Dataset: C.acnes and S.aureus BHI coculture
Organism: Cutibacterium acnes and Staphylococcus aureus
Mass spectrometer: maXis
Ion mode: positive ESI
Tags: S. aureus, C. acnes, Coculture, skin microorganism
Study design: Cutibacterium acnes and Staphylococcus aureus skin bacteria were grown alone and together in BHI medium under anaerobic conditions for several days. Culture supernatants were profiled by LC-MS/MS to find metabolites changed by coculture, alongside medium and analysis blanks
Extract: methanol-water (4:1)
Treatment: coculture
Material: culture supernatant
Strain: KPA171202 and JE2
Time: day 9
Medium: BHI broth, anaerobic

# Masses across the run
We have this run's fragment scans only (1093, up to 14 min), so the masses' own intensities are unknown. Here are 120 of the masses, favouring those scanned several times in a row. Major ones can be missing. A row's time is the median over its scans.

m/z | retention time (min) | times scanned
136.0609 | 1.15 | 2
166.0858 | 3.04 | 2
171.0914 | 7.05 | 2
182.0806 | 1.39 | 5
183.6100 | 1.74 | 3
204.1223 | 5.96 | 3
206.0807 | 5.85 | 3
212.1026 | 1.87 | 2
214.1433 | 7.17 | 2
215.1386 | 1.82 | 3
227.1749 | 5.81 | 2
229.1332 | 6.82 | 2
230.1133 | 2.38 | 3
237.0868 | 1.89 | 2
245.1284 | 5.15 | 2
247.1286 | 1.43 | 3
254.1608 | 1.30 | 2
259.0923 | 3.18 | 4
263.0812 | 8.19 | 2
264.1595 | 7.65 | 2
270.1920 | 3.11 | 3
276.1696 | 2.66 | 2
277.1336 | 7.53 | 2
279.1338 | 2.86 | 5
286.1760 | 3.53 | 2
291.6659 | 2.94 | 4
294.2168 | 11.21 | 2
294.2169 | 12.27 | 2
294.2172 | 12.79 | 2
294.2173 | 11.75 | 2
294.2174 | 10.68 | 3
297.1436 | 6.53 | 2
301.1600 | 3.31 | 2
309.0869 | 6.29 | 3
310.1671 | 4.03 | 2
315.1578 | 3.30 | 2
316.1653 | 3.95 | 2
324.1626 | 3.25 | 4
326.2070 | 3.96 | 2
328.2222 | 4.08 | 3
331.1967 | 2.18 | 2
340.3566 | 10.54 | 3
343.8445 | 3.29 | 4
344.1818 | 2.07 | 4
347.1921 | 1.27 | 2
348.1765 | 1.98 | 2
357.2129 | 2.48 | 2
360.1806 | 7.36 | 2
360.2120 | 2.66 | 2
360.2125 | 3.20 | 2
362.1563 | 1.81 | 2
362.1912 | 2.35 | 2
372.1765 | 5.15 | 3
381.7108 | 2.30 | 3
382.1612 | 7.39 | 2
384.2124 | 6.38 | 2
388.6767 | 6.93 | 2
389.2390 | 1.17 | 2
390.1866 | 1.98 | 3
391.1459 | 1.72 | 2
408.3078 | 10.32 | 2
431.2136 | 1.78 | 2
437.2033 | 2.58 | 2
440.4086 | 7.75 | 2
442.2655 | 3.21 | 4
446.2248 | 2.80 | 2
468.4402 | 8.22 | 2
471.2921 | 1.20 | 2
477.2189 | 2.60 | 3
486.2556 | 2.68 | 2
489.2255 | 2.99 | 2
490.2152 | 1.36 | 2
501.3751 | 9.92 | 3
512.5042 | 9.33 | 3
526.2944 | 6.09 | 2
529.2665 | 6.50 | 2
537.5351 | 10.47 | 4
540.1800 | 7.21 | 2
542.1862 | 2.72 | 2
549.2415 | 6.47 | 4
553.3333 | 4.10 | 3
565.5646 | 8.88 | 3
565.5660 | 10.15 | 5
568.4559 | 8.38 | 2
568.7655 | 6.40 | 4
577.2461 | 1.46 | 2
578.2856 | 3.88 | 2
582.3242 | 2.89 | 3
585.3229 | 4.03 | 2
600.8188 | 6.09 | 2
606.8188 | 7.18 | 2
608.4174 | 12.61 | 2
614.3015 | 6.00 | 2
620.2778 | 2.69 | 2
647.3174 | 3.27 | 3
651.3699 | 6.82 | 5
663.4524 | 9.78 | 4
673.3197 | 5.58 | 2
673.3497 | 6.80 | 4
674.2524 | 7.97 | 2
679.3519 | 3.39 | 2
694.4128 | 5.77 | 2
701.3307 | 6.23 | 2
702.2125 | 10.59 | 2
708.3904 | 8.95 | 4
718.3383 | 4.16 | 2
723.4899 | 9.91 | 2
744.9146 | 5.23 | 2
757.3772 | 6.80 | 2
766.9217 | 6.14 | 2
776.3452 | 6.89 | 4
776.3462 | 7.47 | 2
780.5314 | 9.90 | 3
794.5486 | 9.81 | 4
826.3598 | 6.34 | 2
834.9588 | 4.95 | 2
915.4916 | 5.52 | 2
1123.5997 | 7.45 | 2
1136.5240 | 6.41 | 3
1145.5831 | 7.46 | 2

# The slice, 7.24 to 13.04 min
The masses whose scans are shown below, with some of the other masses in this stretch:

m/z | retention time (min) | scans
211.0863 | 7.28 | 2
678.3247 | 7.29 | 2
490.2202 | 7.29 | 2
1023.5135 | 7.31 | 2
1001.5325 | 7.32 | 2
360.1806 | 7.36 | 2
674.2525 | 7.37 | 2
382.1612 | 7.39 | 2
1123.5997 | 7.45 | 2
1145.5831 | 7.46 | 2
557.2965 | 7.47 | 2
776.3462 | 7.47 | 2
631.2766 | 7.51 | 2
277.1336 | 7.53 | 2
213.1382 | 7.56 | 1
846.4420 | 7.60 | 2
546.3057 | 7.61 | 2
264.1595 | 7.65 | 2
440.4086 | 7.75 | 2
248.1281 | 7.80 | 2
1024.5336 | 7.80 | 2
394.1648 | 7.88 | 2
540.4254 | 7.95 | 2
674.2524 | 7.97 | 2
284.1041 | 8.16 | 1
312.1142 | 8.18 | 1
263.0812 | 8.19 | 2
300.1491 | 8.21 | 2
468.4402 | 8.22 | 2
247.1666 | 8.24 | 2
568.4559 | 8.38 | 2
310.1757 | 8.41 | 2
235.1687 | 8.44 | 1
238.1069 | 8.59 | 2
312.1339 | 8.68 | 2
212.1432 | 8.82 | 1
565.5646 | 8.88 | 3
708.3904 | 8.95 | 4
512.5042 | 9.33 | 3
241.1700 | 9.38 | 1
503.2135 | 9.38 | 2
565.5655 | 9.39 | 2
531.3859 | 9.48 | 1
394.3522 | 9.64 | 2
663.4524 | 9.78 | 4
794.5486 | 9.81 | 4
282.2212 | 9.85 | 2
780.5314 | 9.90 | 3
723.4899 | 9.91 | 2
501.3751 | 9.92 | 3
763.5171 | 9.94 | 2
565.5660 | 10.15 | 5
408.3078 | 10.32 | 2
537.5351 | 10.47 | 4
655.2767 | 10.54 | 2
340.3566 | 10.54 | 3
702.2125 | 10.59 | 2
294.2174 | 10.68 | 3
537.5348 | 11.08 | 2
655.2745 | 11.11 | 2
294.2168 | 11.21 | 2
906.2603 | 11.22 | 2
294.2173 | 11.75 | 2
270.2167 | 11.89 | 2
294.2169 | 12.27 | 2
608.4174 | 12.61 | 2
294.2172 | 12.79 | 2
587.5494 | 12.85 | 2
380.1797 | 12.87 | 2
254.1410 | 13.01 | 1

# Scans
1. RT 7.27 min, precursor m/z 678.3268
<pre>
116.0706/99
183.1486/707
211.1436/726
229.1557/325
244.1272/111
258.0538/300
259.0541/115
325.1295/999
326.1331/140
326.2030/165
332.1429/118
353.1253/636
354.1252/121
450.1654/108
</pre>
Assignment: Fragments with one fitting formula: 116.0706 C5H10NO2+. No confident formula. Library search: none.

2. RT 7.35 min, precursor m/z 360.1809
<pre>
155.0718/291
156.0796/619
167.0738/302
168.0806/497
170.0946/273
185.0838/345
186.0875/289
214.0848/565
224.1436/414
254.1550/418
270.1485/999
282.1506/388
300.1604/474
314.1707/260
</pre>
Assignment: C20H26NO5+; most likely C20H25NO5 as [M+H]+. No structure assigned.
Peak assignments:
270.1485 C17H20NO2+ (loss of C3H6O3)
214.0848 C13H12NO2+
168.0806 C12H10N+
156.0796 C11H10N+
155.0718 C11H9N+•

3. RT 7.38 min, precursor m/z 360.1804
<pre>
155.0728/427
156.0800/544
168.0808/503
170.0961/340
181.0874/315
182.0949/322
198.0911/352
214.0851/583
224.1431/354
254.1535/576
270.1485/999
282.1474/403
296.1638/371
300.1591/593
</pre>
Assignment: Composition C20H26NO5+; not identified further.
Peak assignments:
300.1591 C18H22NO3+ (loss of C2H4O2)
296.1638 C19H22NO2+ (loss of CH2O2 + H2O)
282.1474 C18H20NO2+ (loss of C2H6O3)
270.1485 C17H20NO2+ (loss of C3H6O3)
254.1535 C17H20NO+
224.1431 C16H18N+
214.0851 C13H12NO2+
198.0911 C13H12NO+
182.0949 C13H12N+
181.0874 C13H11N+•
170.0961 C12H12N+
168.0808 C12H10N+
156.0800 C11H10N+
155.0728 C11H9N+•

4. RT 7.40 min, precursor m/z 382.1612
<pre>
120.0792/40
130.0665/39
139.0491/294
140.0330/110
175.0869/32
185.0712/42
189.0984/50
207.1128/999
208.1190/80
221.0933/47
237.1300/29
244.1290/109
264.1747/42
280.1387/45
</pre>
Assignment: Appears at about the same time as scan 2, and the two masses fit one molecule, C20H25NO5, as [M+H]+ there and [M+Na]+ here. The ion is then C20H25NNaO5+.
Peak assignments:
244.1290 C13H19NNaO2+
221.0933 C14H14NaO+
140.0330 C6H6NO3+

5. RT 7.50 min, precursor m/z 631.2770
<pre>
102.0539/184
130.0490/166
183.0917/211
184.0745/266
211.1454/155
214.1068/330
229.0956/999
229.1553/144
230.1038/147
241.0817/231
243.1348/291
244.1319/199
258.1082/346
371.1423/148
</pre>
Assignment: Fragments with one fitting formula: 130.0490 C5H8NO3+, 102.0539 C4H8NO2+. No confident formula. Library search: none.

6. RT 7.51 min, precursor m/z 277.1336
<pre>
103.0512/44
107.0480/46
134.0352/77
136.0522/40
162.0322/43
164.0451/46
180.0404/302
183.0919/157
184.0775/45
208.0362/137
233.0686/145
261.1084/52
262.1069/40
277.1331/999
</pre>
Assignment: Best ion formula, uncertain: C18H17N2O+. This scan alone may not settle the call.

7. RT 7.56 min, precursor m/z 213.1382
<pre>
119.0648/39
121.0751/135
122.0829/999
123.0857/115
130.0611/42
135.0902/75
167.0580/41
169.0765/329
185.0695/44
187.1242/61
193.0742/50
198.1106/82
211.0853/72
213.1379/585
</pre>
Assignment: C14H17N2+; most likely C14H16N2 as [M+H]+. No structure assigned. The call may need more than this one scan.
Peak assignments:
213.1379 precursor
135.0902 C8H11N2+ (loss of C6H6)
122.0829 C7H10N2+•
121.0751 C7H9N2+ (loss of C7H8)

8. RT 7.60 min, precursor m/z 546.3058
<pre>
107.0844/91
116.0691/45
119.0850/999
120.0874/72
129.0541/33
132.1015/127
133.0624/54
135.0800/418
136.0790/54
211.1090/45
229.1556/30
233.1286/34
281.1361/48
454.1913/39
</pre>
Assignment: Fragments with one fitting formula: 135.0800 C9H11O+, 132.1015 C6H14NO2+, 119.0850 C9H11+, 107.0844 C8H11+. No confident formula. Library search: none.

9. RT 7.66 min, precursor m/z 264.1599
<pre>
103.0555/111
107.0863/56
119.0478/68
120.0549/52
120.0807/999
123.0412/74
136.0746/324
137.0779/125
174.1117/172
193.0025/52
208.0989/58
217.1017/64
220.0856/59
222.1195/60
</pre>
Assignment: [M+H]+ of C15H21NO3; a weak lead is Phe-C6:0, CCCCCC(=O)NC(Cc1ccccc1)C(=O)O or something close to it. This scan alone may not settle the call.
Peak assignments:
174.1117 C8H16NO3+ (loss of C7H6)
136.0746 C8H10NO+
120.0807 C8H10N+
119.0478 C8H7O+
Ranked candidates for C15H21NO3 [M+H]+:
Phe-C6:0, CCCCCC(=O)NC(Cc1ccccc1)C(=O)O: 0.19
2-(4-methylpentanoylamino)-3-phenylpropanoic acid, CC(C)CCC(=O)NC(Cc1ccccc1)C(=O)O: 0.16
not listed: 0.65

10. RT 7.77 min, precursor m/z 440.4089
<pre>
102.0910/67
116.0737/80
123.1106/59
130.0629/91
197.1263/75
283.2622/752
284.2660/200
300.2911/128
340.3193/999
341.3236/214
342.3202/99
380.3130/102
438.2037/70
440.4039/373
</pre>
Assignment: Best ion formula, uncertain: C27H54NO3+. This scan alone may not settle the call.
Peak assignments:
440.4039 precursor
340.3193 C21H42NO2+
283.2622 C18H35O2+
102.0910 C5H12NO+

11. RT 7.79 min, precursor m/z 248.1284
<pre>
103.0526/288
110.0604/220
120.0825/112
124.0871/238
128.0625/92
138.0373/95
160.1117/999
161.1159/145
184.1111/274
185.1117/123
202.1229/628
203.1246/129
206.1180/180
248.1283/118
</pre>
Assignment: Losses from the precursor: C2H2O to 206.1180, CH2O2 to 202.1229, CH2O2 + H2O to 184.1111. Fragments with one fitting formula: 160.1117 C11H14N+. No confident formula. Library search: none.

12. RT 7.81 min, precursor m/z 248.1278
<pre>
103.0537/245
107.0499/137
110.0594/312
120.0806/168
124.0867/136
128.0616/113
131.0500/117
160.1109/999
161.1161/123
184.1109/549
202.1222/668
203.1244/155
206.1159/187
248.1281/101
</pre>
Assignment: C14H18NO3+; most likely C14H17NO3 as [M+H]+. No structure assigned.
Peak assignments:
248.1281 precursor
206.1159 C12H16NO2+ (loss of C2H2O)
202.1222 C13H16NO+ (loss of CH2O2)
184.1109 C13H14N+ (loss of CH2O2 + H2O)
160.1109 C11H14N+ (loss of C3H4O3)
128.0616 C10H8+•
120.0806 C8H10N+
110.0594 C6H8NO+
103.0537 C8H7+
Ranked candidates for C14H17NO3 [M+H]+:
2-(4-oxopent-2-en-2-ylamino)-3-phenylpropanoic acid, CC(=O)C=C(C)NC(Cc1ccccc1)C(=O)O: 0.45
not listed: 0.55

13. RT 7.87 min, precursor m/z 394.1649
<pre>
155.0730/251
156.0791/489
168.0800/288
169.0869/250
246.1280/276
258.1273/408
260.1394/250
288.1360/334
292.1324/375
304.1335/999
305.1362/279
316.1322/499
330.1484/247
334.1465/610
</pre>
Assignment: Best ion formula, uncertain: C23H24NO5+.
Peak assignments:
330.1484 C22H20NO2+ (loss of CH2O2 + H2O)
316.1322 C21H18NO2+ (loss of C2H6O3)
292.1324 C19H18NO2+
288.1360 C20H18NO+
260.1394 C16H20O3+•
258.1273 C19H16N+
169.0869 C12H11N+•
168.0800 C12H10N+
156.0791 C11H10N+
155.0730 C11H9N+•

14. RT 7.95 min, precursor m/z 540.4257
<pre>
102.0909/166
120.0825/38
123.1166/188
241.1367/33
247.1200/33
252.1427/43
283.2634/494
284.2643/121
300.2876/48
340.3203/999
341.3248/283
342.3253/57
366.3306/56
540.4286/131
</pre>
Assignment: C31H58NO6+; most likely C31H57NO6 as [M+H]+. No structure assigned. Likely class: Fatty Acyls.
Peak assignments:
540.4286 precursor
340.3203 C21H42NO2+
300.2876 C18H38NO2+
252.1427 C10H22NO6+
123.1166 C9H15+
102.0909 C5H12NO+
Ranked candidates for C31H57NO6 [M+H]+:
CCCCCCCCCCCCCCCC(=O)OCCN1C(C)(C)CC(OC(=O)CCC(=O)O)CC1(C)C (in silico): 0.23
not listed: 0.77

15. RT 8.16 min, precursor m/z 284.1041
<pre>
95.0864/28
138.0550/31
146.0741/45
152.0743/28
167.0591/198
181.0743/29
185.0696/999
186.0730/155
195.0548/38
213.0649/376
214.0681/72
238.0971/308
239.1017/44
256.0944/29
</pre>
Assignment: C15H14N3O3+; most likely C15H13N3O3 as [M+H]+. No structure assigned. Likely class: Indoles and derivatives.
Peak assignments:
238.0971 C14H12N3O+ (loss of CH2O2)
213.0649 C12H9N2O2+ (loss of C3H5NO)
185.0696 C11H9N2O+ (loss of C4H5NO2)
167.0591 C11H7N2+
Ranked candidates for C15H13N3O3 [M+H]+:
2-(9H-pyrido[3,4-b]indole-3-carbonylamino)propanoic acid, CC(NC(=O)c1cc2c(cn1)[nH]c1ccccc12)C(=O)O: 0.51
CC(NC(=O)c1nccc2c1[nH]c1ccccc12)C(=O)O (in silico): 0.08
not listed: 0.41

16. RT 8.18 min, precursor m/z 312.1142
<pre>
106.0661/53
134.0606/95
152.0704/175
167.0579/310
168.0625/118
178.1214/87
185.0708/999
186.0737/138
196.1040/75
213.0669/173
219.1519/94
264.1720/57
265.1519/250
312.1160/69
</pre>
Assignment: Best ion formula, uncertain: C20H14N3O+. This scan alone may not settle the call. Some main peaks are unassigned, so the spectrum may be mixed.

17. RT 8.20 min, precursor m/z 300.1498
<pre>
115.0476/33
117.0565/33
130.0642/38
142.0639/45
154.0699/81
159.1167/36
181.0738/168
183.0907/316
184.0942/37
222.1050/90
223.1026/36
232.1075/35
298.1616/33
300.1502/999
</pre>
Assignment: Fragments with one fitting formula: 159.1167 C12H15+, 142.0639 C10H8N+, 130.0642 C9H8N+. No confident formula. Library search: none.

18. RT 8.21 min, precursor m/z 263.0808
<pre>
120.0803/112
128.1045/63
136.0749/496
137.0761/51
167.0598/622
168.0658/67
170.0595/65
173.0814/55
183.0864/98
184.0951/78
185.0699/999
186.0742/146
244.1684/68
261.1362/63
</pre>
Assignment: Composition C16H11N2O2+; not identified further.

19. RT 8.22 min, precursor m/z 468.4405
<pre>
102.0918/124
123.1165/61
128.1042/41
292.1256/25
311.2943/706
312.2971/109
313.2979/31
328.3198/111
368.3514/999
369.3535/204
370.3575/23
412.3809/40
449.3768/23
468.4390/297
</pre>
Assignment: [M+H]+ of C29H57NO3; a weak lead is CCCCCCCCCCCCCCCCCC(=O)OCCN1C(C)(C)CC(O)CC1(C)C or something close to it. Likely class: Fatty Acyls.
Peak assignments:
468.4390 precursor
368.3514 C23H46NO2+
328.3198 C20H42NO2+
311.2943 C20H39O2+
123.1165 C9H15+
102.0918 C5H12NO+

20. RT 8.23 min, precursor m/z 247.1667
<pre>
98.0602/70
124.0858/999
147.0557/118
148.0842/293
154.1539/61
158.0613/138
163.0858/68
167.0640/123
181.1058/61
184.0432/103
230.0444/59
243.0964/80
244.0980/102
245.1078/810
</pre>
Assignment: Best ion formula, uncertain: C12H19N6+. This scan alone may not settle the call. Some main peaks are unassigned, so the spectrum may be mixed.

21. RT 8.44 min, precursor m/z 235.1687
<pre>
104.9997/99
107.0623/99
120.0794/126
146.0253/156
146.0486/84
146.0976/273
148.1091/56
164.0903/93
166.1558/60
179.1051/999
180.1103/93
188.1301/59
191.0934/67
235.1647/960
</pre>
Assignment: Losses from the precursor: C4H8 to 179.1051. No confident formula. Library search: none.

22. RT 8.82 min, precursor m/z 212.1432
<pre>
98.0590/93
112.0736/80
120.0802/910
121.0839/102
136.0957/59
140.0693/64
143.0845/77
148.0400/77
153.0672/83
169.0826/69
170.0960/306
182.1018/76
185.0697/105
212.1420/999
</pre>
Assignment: Composition C15H18N+; not identified further.
Peak assignments:
212.1420 precursor
170.0960 C12H12N+ (loss of C3H6)
143.0845 C11H11+ (loss of C4H7N)
120.0802 C8H10N+ (loss of C7H8)
Ranked candidates for C15H19NO [M+H-H2O]+:
pronethalol, CC(C)NCC(O)c1ccc2ccccc2c1: 0.22
not listed: 0.78

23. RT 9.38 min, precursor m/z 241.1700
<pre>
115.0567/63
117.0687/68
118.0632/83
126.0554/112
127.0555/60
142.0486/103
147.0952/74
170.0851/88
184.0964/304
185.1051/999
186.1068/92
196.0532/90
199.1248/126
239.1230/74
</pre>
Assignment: Fragments with one fitting formula: 117.0687 C9H9+. No confident formula. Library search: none.

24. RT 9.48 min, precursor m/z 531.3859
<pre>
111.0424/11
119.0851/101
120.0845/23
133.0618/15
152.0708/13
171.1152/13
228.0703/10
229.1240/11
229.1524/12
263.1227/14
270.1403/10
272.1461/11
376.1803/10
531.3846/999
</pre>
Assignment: C27H56NaO8+; most likely C27H56O8 as [M+Na]+. No structure assigned. Another ion of the same compound would help confirm this.
Peak assignments:
531.3846 precursor
171.1152 C13H15+
119.0851 C9H11+

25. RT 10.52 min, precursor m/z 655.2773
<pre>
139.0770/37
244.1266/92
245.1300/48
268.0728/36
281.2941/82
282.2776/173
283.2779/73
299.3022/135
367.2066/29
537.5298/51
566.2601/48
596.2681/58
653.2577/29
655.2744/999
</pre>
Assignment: No confident formula. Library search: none.

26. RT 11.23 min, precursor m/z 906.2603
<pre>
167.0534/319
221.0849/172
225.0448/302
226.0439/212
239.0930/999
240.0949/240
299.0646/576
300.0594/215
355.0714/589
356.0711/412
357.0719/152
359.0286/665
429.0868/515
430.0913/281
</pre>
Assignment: Likely siloxane background ion.

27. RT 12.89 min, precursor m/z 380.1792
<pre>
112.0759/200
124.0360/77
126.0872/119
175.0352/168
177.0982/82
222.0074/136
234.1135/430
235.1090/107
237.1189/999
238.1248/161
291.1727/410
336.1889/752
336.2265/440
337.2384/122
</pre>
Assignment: Losses from the precursor: CO2 to 336.1889. Fragments with one fitting formula: 112.0759 C6H10NO+. No confident formula. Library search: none.

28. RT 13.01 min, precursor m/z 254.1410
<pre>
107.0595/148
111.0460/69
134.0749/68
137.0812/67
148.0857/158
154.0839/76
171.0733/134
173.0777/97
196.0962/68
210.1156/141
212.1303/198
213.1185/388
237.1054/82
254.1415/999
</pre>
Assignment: Losses from the precursor: C2H2O to 212.1303. Fragments with one fitting formula: 148.0857 C8H10N3+, 107.0595 C6H7N2+. No confident formula. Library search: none.

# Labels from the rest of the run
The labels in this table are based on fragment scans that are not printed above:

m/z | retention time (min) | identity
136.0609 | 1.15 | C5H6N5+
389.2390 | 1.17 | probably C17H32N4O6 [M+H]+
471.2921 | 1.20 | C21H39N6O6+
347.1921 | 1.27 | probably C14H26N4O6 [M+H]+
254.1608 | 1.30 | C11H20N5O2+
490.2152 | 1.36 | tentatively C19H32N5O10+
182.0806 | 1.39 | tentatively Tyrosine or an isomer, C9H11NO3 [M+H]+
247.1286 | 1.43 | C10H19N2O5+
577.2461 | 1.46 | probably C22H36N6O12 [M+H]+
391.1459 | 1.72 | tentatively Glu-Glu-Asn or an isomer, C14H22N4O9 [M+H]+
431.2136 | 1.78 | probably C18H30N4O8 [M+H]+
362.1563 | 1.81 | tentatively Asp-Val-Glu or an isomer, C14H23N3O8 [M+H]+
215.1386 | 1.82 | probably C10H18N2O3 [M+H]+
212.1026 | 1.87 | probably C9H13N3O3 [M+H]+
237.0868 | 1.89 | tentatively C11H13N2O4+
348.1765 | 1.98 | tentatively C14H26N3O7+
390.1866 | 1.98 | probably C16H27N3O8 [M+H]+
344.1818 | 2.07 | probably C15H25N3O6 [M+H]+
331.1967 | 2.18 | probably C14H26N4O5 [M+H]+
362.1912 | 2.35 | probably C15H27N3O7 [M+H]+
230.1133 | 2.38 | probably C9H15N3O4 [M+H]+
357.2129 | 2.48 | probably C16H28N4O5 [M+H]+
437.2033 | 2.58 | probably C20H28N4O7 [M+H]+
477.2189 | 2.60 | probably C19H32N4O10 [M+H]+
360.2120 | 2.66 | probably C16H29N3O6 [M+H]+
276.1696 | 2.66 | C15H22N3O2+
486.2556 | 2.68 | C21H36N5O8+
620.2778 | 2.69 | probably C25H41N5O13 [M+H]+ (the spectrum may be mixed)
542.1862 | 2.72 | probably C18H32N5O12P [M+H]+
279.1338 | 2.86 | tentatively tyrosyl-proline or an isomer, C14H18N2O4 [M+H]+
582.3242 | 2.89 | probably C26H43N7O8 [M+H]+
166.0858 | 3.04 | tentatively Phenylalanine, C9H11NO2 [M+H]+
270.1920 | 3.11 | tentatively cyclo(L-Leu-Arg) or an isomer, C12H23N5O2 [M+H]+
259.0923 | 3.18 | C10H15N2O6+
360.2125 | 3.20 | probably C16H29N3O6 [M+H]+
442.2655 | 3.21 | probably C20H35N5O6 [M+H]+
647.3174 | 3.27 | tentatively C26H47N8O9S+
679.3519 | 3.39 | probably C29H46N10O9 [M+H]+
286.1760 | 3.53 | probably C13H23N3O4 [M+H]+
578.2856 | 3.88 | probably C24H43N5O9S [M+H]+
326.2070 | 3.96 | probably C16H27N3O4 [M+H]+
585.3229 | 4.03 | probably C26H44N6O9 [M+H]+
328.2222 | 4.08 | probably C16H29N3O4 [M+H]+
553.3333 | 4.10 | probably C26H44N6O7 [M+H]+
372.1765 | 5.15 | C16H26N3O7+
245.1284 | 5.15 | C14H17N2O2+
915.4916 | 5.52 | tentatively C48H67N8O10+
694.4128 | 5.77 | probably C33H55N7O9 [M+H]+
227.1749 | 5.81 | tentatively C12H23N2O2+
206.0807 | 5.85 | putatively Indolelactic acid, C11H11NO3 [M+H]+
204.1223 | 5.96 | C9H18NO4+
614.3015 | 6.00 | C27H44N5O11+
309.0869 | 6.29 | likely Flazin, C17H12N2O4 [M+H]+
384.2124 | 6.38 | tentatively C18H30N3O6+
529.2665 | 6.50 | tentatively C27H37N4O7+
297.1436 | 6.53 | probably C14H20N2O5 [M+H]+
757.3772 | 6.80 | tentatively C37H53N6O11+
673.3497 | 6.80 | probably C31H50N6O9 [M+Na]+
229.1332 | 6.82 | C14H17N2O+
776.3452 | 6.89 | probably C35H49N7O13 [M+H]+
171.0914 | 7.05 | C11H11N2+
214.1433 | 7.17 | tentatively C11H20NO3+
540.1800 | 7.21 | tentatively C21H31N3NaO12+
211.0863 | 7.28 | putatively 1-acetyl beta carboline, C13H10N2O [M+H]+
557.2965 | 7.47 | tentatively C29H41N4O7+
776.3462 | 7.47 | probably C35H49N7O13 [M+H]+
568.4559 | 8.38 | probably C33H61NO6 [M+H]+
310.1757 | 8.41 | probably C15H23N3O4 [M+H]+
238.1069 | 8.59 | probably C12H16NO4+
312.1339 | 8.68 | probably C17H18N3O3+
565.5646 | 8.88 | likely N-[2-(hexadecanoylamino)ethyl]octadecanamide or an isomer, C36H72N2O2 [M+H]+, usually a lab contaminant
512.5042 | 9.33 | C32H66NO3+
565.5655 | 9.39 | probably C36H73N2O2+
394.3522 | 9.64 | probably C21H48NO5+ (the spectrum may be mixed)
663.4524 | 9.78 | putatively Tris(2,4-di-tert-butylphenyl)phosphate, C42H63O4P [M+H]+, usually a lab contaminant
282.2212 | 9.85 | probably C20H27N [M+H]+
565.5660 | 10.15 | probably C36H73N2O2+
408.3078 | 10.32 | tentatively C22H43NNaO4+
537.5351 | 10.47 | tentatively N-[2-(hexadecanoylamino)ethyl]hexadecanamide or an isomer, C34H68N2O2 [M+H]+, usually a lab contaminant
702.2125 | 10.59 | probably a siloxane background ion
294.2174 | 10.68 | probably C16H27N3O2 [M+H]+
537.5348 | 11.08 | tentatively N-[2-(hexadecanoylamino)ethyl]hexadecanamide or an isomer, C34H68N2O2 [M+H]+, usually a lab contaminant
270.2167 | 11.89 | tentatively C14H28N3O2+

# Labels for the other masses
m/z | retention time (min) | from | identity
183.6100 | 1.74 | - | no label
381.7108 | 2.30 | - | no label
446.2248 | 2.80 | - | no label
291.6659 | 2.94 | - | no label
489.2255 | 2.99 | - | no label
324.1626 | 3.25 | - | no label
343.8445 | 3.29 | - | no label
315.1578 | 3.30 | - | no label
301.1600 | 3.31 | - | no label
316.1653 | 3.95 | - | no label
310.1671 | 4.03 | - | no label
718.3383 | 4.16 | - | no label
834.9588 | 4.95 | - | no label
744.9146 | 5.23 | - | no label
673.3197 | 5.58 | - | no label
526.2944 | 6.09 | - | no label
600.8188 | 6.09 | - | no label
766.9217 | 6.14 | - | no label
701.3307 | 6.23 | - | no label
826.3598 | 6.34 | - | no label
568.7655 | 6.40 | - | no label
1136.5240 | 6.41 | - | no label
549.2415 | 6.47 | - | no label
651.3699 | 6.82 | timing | probably [M+H]+ of the molecule that gives 673.3497 (C31H50N6O9)
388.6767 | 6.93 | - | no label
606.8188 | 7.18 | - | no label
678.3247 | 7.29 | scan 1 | no label
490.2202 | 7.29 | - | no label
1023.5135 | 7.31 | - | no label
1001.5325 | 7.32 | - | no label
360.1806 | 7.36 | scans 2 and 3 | probably C20H25NO5 [M+H]+
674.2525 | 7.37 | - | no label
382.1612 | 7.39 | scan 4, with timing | probably [M+Na]+ of the molecule that gives 360.1806 (C20H25NO5)
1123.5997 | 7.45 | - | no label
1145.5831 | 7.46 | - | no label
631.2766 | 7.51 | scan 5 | no label
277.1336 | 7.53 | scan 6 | tentatively C18H17N2O+
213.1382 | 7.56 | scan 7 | probably C14H16N2 [M+H]+
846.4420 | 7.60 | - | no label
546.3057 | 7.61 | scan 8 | no label
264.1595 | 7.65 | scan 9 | tentatively Phe-C6:0 or an isomer, C15H21NO3 [M+H]+
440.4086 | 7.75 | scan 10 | tentatively C27H54NO3+
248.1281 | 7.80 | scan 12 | probably C14H17NO3 [M+H]+
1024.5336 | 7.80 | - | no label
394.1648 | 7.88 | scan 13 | tentatively C23H24NO5+
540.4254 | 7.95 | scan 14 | probably C31H57NO6 [M+H]+
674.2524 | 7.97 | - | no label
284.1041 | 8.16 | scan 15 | probably C15H13N3O3 [M+H]+
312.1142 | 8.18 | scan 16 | tentatively C20H14N3O+ (the spectrum may be mixed)
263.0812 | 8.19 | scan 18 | probably C16H11N2O2+
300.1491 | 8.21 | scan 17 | no label
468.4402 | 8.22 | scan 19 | tentatively CCCCCCCCCCCCCCCCCC(=O)OCCN1C(C)(C)CC(O)CC1(C)C or an isomer, C29H57NO3 [M+H]+, usually a lab contaminant
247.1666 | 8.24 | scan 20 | tentatively C12H19N6+ (the spectrum may be mixed)
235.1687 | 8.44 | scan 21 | no label
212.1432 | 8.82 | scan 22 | C15H18N+
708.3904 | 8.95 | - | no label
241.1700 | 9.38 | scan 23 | no label
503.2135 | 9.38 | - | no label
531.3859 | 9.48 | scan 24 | probably C27H56O8 [M+Na]+
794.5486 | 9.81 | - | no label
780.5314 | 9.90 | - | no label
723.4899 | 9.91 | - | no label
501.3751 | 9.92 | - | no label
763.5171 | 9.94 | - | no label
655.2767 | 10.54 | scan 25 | no label
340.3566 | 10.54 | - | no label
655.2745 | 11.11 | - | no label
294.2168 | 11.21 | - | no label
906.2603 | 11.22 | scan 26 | probably a siloxane background ion
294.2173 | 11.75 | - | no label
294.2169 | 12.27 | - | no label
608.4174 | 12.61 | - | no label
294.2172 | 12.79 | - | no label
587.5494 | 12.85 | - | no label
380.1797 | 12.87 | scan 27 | no label
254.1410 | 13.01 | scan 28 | no label

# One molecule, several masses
- At 6.80 min, 2 masses probably come from one molecule, C31H50N6O9: 673.3497 [M+Na]+ and 651.3699 [M+H]+.
- At 7.36 min, 2 masses probably come from one molecule, C20H25NO5: 360.1806 [M+H]+ and 382.1612 [M+Na]+.